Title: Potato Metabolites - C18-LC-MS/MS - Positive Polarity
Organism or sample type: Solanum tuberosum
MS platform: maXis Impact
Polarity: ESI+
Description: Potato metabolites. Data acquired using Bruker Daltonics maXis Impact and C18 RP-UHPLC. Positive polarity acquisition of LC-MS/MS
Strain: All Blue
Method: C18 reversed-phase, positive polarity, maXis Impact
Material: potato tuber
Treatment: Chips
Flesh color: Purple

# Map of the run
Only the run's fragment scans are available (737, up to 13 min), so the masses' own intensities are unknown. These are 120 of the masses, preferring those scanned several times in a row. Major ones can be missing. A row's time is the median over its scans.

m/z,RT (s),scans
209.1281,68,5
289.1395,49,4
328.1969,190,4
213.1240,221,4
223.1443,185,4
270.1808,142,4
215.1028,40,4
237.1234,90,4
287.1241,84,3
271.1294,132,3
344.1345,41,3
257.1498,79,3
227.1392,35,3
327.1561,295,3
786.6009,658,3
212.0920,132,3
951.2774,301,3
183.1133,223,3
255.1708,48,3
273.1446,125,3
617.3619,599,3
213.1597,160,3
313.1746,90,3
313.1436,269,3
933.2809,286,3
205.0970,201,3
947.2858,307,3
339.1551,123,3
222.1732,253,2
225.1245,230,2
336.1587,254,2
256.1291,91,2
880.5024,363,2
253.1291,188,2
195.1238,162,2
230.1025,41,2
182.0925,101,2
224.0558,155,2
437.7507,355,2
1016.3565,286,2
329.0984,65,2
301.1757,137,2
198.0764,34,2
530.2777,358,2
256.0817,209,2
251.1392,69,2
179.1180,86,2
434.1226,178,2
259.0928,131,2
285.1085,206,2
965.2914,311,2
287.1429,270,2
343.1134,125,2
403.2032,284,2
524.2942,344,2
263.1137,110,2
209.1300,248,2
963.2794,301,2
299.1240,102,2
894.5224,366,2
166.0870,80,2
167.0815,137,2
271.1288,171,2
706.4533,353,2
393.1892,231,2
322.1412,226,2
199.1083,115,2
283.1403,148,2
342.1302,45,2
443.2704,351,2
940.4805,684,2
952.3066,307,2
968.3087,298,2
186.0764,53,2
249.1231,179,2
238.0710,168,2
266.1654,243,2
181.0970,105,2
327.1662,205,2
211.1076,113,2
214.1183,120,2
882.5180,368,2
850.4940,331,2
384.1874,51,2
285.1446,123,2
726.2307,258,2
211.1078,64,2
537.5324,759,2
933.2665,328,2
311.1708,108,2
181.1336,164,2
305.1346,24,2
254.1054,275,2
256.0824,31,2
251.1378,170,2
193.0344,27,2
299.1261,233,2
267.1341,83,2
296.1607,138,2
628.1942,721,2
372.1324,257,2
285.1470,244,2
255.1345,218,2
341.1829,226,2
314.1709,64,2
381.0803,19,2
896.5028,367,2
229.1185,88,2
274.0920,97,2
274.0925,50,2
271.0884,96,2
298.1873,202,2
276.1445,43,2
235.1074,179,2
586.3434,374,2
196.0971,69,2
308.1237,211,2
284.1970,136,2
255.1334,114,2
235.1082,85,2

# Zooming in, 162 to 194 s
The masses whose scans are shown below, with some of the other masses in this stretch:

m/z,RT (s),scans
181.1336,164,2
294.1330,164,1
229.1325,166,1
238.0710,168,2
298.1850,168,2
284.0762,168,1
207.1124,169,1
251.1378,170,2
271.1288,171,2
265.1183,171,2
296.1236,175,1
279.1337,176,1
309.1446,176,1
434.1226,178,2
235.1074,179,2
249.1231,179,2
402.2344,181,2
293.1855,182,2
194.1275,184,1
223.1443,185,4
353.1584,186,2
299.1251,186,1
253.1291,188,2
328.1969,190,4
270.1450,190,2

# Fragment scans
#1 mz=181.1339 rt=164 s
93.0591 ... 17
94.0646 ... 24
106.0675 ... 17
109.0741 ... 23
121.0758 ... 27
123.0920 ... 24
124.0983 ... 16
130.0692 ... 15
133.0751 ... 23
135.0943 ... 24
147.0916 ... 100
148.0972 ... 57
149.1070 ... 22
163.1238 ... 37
Likely formula C10H16N2O ([M+H]+, ion C10H17N2O+). (p = 0.97).
Peak formulas, by exact mass: 163.1238 C10H15N2+ loss of H2O | 149.1070 C9H13N2+ loss of CH4O | 147.0916 C9H11N2+ | 133.0751 C8H9N2+ | 123.0920 C7H11N2+ loss of C3H6O | 121.0758 C7H9N2+ loss of C3H8O | 94.0646 C6H8N+ loss of C4H9NO

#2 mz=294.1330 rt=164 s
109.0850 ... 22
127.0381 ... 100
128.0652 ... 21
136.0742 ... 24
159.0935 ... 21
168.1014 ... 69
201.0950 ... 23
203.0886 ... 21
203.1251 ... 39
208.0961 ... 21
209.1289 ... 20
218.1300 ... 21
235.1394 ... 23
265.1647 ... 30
Ion formula probably C15H20NO5+. Much of the strong signal is not assigned to this ion.

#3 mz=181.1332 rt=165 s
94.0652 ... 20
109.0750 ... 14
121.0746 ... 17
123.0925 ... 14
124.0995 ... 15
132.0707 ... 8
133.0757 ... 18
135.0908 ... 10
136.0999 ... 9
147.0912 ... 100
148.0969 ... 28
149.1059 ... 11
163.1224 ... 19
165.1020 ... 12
Likely formula C10H16N2O ([M+H]+, ion C10H17N2O+). (p = 0.96).
Peak formulas, by exact mass: 165.1020 C9H13N2O+ loss of CH4 | 163.1224 C10H15N2+ loss of H2O | 147.0912 C9H11N2+ | 135.0908 C8H11N2+ loss of C2H6O | 133.0757 C8H9N2+ | 123.0925 C7H11N2+ loss of C3H6O | 109.0750 C6H9N2+ loss of C4H8O | 94.0652 C6H8N+ loss of C4H9NO

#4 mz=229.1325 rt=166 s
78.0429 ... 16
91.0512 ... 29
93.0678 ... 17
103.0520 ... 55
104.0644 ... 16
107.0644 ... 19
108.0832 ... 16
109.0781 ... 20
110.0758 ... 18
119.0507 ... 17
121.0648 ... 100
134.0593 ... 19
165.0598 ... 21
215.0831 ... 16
Ion formula probably C14H17N2O+. This scan alone may not settle the call. Much of the strong signal is not assigned to this ion.

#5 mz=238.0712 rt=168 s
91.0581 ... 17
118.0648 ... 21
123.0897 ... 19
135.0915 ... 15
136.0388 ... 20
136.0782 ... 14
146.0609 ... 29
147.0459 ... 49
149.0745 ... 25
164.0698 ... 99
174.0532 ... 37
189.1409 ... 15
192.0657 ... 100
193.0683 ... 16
Ion formula C11H12NO5+; adduct and structure open. (p = 0.97).
Peak formulas, by exact mass: 192.0657 C10H10NO3+ loss of CH2O2 | 164.0698 C9H10NO2+ loss of C2H2O3 | 146.0609 C9H8NO+ loss of C2H4O4 | 136.0388 C7H6NO2+ | 118.0648 C8H8N+

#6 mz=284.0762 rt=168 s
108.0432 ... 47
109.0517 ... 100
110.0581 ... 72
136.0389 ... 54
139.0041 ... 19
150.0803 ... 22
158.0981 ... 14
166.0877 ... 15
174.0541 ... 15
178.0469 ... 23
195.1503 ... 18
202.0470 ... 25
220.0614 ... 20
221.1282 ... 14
Ion formula probably C12H14NO7+.

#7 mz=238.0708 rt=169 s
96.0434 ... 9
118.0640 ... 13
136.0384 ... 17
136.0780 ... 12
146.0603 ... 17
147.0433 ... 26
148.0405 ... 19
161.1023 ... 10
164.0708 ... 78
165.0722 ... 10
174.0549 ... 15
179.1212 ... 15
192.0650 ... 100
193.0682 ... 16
Likely formula C11H11NO5 ([M+H]+, ion C11H12NO5+). (p = 0.94).
Peak formulas, by exact mass: 192.0650 C10H10NO3+ loss of CH2O2 | 174.0549 C10H8NO2+ loss of CH2O2 + H2O | 164.0708 C9H10NO2+ loss of C2H2O3 | 147.0433 C9H7O2+ loss of C2H5NO3 | 146.0603 C9H8NO+ loss of C2H4O4 | 136.0384 C7H6NO2+ | 118.0640 C8H8N+ | 96.0434 C5H6NO+

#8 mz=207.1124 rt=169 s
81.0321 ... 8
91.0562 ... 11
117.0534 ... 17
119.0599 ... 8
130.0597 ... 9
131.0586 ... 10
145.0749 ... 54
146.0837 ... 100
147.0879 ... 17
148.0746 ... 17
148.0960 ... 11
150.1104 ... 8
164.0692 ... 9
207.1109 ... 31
Likely formula C11H14N2O2 ([M+H]+, ion C11H15N2O2+). (p = 0.82).
Peak formulas, by exact mass: 207.1109 precursor | 164.0692 C9H10NO2+ loss of C2H5N | 148.0746 C9H10NO+ loss of C2H5NO | 146.0837 C9H10N2+• | 145.0749 C9H9N2+ loss of C2H6O2 | 119.0599 C7H7N2+ loss of C4H8O2

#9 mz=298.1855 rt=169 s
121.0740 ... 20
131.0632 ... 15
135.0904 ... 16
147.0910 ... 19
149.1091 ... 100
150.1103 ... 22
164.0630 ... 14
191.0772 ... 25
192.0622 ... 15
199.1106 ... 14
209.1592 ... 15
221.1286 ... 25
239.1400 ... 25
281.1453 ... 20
Not annotated.

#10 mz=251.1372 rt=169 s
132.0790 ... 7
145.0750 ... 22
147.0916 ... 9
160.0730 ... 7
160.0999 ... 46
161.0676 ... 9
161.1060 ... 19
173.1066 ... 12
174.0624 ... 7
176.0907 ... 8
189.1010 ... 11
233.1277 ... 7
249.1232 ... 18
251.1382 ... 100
Likely formula C13H18N2O3 ([M+H]+, ion C13H19N2O3+). This scan alone may not settle the call. (p = 0.72).
Peak formulas, by exact mass: 251.1382 precursor | 233.1277 C13H17N2O2+ loss of H2O | 189.1010 C11H13N2O+ loss of C2H6O2 | 173.1066 C11H13N2+ loss of C2H6O3 | 160.0999 C10H12N2+• | 147.0916 C9H11N2+ | 145.0750 C9H9N2+

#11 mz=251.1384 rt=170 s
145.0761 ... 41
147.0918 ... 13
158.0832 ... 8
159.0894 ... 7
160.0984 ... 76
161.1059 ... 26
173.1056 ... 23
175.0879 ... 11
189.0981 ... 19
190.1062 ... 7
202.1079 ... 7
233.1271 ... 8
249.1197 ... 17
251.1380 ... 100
Likely formula C13H18N2O3 ([M+H]+, ion C13H19N2O3+). (p = 0.74).
Peak formulas, by exact mass: 251.1380 precursor | 233.1271 C13H17N2O2+ loss of H2O | 160.0984 C10H12N2+• | 158.0832 C10H10N2+• | 147.0918 C9H11N2+ | 145.0761 C9H9N2+

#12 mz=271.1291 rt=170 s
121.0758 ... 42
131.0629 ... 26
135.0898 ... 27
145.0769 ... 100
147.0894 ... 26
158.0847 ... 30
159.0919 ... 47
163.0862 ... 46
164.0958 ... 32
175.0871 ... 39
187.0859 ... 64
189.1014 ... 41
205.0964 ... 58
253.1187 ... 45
Likely formula C12H18N2O5 ([M+H]+, ion C12H19N2O5+). (p = 0.88).
Peak formulas, by exact mass: 253.1187 C12H17N2O4+ loss of H2O | 205.0964 C11H13N2O2+ | 189.1014 C11H13N2O+ | 187.0859 C11H11N2O+ | 175.0871 C10H11N2O+ | 163.0862 C9H11N2O+ | 159.0919 C10H11N2+ | 158.0847 C10H10N2+• | 145.0769 C9H9N2+ | 121.0758 C7H9N2+
Candidates for C12H18N2O5 [M+H]+, with the chance of each: OCC(O)C=Cc1cnc(CC(O)C(O)CO)cn1 0.08 | 6-(phenylhydrazinylidene)hexane-1,2,3,4,5-pentol, OCC(O)C(O)C(O)C(O)C=NNc1ccccc1 0.06 | other 0.86

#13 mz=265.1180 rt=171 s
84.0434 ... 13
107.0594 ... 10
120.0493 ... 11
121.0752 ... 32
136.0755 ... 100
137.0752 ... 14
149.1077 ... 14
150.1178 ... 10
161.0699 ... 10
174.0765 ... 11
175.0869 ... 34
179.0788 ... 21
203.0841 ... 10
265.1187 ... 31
Likely formula C13H16N2O4 ([M+H]+, ion C13H17N2O4+). (p = 0.80).
Peak formulas, by exact mass: 265.1187 precursor | 175.0869 C10H11N2O+ loss of C3H6O3 | 174.0765 C7H12NO4+ loss of C6H5N | 161.0699 C9H9N2O+ | 149.1077 C9H13N2+ | 136.0755 C8H10NO+ | 121.0752 C7H9N2+ | 107.0594 C6H7N2+ | 84.0434 C4H6NO+

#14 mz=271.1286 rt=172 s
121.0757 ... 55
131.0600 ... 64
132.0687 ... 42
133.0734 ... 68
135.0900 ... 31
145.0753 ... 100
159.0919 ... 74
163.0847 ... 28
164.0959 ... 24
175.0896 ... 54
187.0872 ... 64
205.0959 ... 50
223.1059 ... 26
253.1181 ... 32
Likely formula C12H18N2O5 ([M+H]+, ion C12H19N2O5+). (p = 0.83).
Peak formulas, by exact mass: 253.1181 C12H17N2O4+ loss of H2O | 223.1059 C11H15N2O3+ loss of CH4O2 | 205.0959 C11H13N2O2+ | 187.0872 C11H11N2O+ | 159.0919 C10H11N2+ | 145.0753 C9H9N2+ | 132.0687 C8H8N2+• | 131.0600 C8H7N2+ | 121.0757 C7H9N2+
Candidates for C12H18N2O5 [M+H]+, with the chance of each: 6-(phenylhydrazinylidene)hexane-1,2,3,4,5-pentol, OCC(O)C(O)C(O)C(O)C=NNc1ccccc1 0.19 | OCC(O)C=Cc1cnc(CC(O)C(O)CO)cn1 0.09 | Cc1cc(NC(CO)(CO)CO)cc(C(=O)O)c1N 0.03 | other 0.69

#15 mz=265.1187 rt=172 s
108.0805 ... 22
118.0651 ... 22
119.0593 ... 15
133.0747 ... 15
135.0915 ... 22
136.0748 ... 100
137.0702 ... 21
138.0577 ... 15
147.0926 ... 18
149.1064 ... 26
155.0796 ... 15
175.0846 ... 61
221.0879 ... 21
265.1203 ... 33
Likely formula C13H16N2O4 ([M+H]+, ion C13H17N2O4+). (p = 0.75).
Peak formulas, by exact mass: 265.1203 precursor | 149.1064 C9H13N2+ | 147.0926 C9H11N2+ | 137.0702 C7H9N2O+ | 136.0748 C8H10NO+ | 135.0915 C8H11N2+ | 133.0747 C8H9N2+ | 119.0593 C7H7N2+ | 118.0651 C8H8N+ | 108.0805 C7H10N+

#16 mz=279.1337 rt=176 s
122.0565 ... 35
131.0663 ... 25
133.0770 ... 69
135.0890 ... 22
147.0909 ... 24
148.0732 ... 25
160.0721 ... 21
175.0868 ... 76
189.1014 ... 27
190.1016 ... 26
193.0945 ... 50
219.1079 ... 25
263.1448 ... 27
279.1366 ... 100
Losses from the precursor: C5H8O4 to 147.0909, C6H10O4 to 133.0770.

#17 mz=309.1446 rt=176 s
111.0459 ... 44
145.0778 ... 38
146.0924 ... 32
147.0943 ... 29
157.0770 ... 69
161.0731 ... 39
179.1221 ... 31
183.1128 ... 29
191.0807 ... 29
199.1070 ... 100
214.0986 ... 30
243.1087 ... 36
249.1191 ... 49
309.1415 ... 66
No annotation.

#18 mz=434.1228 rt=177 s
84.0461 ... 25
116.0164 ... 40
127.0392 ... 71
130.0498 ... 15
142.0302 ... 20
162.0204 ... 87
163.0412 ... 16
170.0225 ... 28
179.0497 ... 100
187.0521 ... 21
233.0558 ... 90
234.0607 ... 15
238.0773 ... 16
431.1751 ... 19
Likely formula C16H23N3O9S ([M+H]+, ion C16H24N3O9S+). (p = 0.91).
Peak formulas, by exact mass: 238.0773 C11H14N2O2S+• | 233.0558 C11H9N2O4+ | 187.0521 C7H11N2O2S+ | 130.0498 C5H8NO3+ | 127.0392 C6H7O3+ | 116.0164 C4H6NOS+

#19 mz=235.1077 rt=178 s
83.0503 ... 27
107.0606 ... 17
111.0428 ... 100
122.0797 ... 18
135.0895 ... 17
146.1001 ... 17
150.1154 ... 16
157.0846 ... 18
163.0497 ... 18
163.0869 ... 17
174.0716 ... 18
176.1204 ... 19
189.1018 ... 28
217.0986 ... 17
Likely formula C12H14N2O3 ([M+H]+, ion C12H15N2O3+).

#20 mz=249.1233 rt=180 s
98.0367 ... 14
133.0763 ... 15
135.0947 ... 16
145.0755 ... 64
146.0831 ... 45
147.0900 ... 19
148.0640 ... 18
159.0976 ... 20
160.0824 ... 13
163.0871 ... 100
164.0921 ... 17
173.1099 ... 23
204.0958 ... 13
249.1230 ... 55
Likely formula C13H16N2O3 ([M+H]+, ion C13H17N2O3+). (p = 0.72).
Peak formulas, by exact mass: 249.1230 precursor | 163.0871 C9H11N2O+ loss of C4H6O2 | 148.0640 C8H8N2O+• | 146.0831 C9H10N2+• | 145.0755 C9H9N2+ | 133.0763 C8H9N2+
Candidates for C13H16N2O3 [M+H]+, with the chance of each: 6-(2,5-diaminophenyl)-2,2,5-trimethyl-1,3-dioxin-4-one, CC1=C(c2cc(N)ccc2N)OC(C)(C)OC1=O 0.13 | methyl 1-(4-acetyl-2-aminophenyl)azetidine-3-carboxylate, COC(=O)C1CN(c2ccc(C(C)=O)cc2N)C1 0.06 | CC(C)OC(=O)N1CCC(=NO)c2ccccc21 0.04 | other 0.77

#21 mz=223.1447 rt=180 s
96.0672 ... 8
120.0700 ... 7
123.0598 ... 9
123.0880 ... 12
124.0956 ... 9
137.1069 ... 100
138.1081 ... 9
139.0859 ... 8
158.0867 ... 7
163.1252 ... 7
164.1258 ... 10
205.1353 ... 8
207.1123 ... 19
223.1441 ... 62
Ion formula probably C12H19N2O2+. (p = 0.81).
Peak formulas, by exact mass: 223.1441 precursor | 207.1123 C11H15N2O2+ loss of CH4 | 139.0859 C7H11N2O+ loss of C5H8O | 137.1069 C8H13N2+ loss of C4H6O2

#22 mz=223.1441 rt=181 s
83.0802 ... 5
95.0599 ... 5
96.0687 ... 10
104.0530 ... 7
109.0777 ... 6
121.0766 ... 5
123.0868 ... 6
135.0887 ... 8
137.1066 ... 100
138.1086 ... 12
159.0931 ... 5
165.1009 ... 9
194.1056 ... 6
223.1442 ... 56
Ion formula probably C12H19N2O2+. (p = 0.87).
Peak formulas, by exact mass: 223.1442 precursor | 165.1009 C9H13N2O+ loss of C3H6O | 137.1066 C8H13N2+ loss of C4H6O2 | 121.0766 C7H9N2+ | 95.0599 C5H7N2+

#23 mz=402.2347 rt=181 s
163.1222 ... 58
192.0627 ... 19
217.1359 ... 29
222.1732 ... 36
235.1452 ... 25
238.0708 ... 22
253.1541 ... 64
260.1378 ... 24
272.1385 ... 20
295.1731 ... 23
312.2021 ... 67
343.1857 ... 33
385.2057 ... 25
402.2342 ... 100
Likely formula C17H31N5O6 ([M+H]+, ion C17H32N5O6+). (p = 0.74).
Peak formulas, by exact mass: 402.2342 precursor | 385.2057 C17H29N4O6+ loss of NH3 | 343.1857 C16H27N2O6+ loss of CH5N3 | 312.2021 C14H26N5O3+ loss of C3H6O3 | 272.1385 C15H18N3O2+ | 260.1378 C14H18N3O2+ | 253.1541 C13H21N2O3+ | 235.1452 C13H19N2O2+ | 222.1732 C13H22N2O+• | 163.1222 C10H15N2+

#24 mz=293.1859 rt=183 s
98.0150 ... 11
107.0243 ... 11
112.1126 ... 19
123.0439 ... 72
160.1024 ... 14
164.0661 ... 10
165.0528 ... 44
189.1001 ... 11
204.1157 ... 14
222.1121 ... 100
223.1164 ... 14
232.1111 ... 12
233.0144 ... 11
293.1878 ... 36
Likely formula C16H24N2O3 ([M+H]+, ion C16H25N2O3+). (p = 0.85).
Peak formulas, by exact mass: 293.1878 precursor | 222.1121 C12H16NO3+ loss of C4H9N | 204.1157 C13H16O2+• | 123.0439 C7H7O2+ | 112.1126 C7H14N+ | 107.0243 C5H3N2O+

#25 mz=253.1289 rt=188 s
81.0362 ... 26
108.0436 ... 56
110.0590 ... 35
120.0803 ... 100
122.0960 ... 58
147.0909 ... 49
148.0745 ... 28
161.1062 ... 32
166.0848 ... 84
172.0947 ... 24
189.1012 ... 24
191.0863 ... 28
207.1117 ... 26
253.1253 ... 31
Small ions: 122.0960 C8H12N+, 120.0803 C8H10N+. Possible markers: 120.0803 (phenylalanine immonium). Tentative formulas, best first: C11H17N4O3+ 0.48.

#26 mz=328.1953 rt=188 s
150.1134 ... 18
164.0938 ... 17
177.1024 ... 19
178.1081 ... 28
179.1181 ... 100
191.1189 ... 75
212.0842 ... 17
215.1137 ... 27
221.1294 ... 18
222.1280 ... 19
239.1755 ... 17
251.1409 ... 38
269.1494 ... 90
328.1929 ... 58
Unknown.

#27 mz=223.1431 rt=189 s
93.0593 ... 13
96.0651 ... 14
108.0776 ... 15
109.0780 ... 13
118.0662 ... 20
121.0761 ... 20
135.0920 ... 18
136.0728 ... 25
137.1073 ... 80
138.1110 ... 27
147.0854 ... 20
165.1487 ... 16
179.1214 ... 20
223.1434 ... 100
Ion formula C12H19N2O2+; adduct and structure open. This scan alone may not settle the call.

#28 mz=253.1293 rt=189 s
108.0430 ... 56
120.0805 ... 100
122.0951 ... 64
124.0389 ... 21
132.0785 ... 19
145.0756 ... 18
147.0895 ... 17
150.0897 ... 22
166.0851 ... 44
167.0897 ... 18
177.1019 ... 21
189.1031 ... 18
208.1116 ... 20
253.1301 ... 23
Small ions: 145.0756 C9H9N2+, 120.0805 C8H10N+. Possible markers: 120.0805 (phenylalanine immonium). Tentative formulas, best first: C11H17N4O3+ 0.26.

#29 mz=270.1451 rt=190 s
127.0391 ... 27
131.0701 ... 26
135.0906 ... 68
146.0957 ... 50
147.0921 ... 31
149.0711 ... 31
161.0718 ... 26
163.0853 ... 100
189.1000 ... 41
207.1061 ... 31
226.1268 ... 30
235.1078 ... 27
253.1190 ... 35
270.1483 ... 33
Ion formula probably C12H20N3O4+. (p = 0.54).
Peak formulas, by exact mass: 253.1190 C12H17N2O4+ loss of NH3 | 235.1078 C12H15N2O3+ loss of H2O + NH3 | 163.0853 C9H11N2O+ | 161.0718 C9H9N2O+ | 149.0711 C8H9N2O+ | 147.0921 C9H11N2+ | 146.0957 C10H12N+ | 135.0906 C8H11N2+ | 131.0701 C6H11O3+ | 127.0391 C6H7O3+

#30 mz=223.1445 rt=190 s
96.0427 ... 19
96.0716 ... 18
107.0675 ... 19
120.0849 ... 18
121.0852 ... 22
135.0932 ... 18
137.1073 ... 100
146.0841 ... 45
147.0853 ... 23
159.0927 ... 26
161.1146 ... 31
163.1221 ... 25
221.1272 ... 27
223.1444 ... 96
Ion formula probably C12H19N2O2+.

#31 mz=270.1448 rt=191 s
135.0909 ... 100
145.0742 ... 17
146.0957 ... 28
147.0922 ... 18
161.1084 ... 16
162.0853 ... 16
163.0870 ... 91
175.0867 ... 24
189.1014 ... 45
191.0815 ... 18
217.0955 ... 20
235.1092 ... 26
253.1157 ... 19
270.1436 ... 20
Likely formula C12H19N3O4 ([M+H]+, ion C12H20N3O4+). (p = 0.84).
Peak formulas, by exact mass: 270.1436 precursor | 235.1092 C12H15N2O3+ loss of H2O + NH3 | 217.0955 C12H13N2O2+ loss of 2 H2O + NH3 | 191.0815 C10H11N2O2+ | 189.1014 C11H13N2O+ | 175.0867 C10H11N2O+ | 163.0870 C9H11N2O+ | 161.1084 C10H13N2+ | 147.0922 C9H11N2+ | 146.0957 C10H12N+ | 135.0909 C8H11N2+

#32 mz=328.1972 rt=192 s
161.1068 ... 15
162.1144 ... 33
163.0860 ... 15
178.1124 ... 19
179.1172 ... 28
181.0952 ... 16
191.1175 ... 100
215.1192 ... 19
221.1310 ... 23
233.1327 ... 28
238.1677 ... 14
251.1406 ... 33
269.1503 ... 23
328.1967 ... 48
Small ions: 161.1068 C10H13N2+. Tentative formulas, best first: C14H26N5O4+ 0.11.

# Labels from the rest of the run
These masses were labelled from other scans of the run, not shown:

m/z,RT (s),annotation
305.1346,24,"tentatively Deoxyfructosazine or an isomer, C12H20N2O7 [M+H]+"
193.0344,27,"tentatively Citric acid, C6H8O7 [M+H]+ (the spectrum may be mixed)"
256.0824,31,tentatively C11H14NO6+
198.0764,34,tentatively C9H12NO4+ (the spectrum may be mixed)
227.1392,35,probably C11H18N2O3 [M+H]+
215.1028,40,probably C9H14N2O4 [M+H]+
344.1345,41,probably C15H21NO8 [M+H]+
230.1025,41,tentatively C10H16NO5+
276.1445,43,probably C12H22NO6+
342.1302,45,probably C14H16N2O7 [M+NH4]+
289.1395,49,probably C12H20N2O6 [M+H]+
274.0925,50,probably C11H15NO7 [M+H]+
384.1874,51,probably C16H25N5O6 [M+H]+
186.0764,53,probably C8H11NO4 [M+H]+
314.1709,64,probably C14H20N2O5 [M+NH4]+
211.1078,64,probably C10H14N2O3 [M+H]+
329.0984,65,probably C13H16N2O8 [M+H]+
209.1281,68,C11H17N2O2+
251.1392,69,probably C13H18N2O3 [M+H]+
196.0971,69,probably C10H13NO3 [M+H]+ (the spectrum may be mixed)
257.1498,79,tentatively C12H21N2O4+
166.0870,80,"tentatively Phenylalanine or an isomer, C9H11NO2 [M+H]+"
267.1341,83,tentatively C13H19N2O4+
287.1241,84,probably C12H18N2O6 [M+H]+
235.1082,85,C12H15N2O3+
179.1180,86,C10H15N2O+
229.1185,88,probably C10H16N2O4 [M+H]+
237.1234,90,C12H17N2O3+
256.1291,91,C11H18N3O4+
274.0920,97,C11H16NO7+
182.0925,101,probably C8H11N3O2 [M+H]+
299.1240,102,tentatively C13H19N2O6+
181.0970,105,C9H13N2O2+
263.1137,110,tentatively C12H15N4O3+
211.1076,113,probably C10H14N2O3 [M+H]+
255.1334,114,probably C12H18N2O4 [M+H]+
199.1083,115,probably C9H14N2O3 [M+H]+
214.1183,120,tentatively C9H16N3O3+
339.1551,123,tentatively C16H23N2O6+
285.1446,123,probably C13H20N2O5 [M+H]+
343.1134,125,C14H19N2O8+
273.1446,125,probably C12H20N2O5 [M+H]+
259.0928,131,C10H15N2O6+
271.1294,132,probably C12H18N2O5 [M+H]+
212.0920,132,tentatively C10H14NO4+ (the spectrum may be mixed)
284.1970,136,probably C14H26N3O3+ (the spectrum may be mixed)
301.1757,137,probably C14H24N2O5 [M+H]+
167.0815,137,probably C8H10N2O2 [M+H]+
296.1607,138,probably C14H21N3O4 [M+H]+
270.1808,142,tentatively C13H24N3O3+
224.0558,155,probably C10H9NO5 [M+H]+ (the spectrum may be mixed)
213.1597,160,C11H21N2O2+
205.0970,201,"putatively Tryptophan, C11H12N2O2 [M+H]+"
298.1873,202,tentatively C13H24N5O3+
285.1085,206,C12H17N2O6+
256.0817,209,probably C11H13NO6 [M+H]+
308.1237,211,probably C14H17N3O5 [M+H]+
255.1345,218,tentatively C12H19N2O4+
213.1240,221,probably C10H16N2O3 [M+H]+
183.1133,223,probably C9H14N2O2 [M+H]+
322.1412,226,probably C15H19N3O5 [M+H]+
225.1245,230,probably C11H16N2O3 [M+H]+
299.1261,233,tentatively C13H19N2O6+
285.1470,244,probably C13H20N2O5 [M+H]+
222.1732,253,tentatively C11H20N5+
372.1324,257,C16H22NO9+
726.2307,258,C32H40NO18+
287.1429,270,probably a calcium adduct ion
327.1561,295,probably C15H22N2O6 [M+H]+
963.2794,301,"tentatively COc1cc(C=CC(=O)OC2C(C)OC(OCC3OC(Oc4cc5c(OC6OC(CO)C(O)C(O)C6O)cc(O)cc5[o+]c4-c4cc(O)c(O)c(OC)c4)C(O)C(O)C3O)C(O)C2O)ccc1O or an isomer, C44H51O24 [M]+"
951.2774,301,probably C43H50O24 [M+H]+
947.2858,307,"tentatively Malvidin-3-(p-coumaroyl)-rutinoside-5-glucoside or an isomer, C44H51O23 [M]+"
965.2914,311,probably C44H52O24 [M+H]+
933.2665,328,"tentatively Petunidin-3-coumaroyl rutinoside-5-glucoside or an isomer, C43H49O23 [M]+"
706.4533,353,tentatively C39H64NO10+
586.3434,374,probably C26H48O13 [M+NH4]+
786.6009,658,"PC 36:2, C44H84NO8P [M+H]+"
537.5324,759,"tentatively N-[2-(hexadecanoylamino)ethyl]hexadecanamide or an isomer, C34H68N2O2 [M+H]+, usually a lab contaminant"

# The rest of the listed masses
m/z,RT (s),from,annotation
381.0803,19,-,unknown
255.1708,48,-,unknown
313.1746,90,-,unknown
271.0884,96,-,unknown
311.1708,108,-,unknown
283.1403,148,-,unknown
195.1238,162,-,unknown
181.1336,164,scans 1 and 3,probably C10H16N2O [M+H]+
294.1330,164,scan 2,tentatively C15H20NO5+ (the spectrum may be mixed)
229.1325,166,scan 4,tentatively C14H17N2O+ (the spectrum may be mixed)
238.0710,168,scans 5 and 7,probably C11H11NO5 [M+H]+
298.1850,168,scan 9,unknown
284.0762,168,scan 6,tentatively C12H14NO7+
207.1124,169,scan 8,probably C11H14N2O2 [M+H]+
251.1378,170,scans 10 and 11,probably C13H18N2O3 [M+H]+
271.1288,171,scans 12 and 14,probably C12H18N2O5 [M+H]+
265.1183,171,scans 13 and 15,probably C13H16N2O4 [M+H]+
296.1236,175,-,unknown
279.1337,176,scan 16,unknown
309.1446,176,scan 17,unknown
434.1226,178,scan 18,probably C16H23N3O9S [M+H]+
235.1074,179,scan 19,probably C12H14N2O3 [M+H]+
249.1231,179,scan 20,probably C13H16N2O3 [M+H]+
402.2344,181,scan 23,probably C17H31N5O6 [M+H]+
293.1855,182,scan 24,probably C16H24N2O3 [M+H]+
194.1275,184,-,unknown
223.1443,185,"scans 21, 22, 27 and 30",tentatively C12H19N2O2+
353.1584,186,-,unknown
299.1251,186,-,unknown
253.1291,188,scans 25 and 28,unknown
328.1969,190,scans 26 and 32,unknown
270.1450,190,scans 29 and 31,probably C12H19N3O4 [M+H]+
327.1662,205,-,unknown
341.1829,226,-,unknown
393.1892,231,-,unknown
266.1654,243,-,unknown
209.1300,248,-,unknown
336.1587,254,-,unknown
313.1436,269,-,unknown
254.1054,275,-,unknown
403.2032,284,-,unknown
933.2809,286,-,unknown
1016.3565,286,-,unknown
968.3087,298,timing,probably [M+NH4]+ of the molecule that gives 951.2774 (C43H50O24)
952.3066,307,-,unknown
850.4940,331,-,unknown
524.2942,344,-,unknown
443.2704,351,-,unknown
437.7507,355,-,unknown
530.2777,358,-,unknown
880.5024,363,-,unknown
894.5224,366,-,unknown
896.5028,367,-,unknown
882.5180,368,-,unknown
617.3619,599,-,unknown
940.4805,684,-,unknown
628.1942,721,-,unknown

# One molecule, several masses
- At 301 s, 2 masses probably come from one molecule, C43H50O24: 951.2774 [M+H]+ and 968.3087 [M+NH4]+.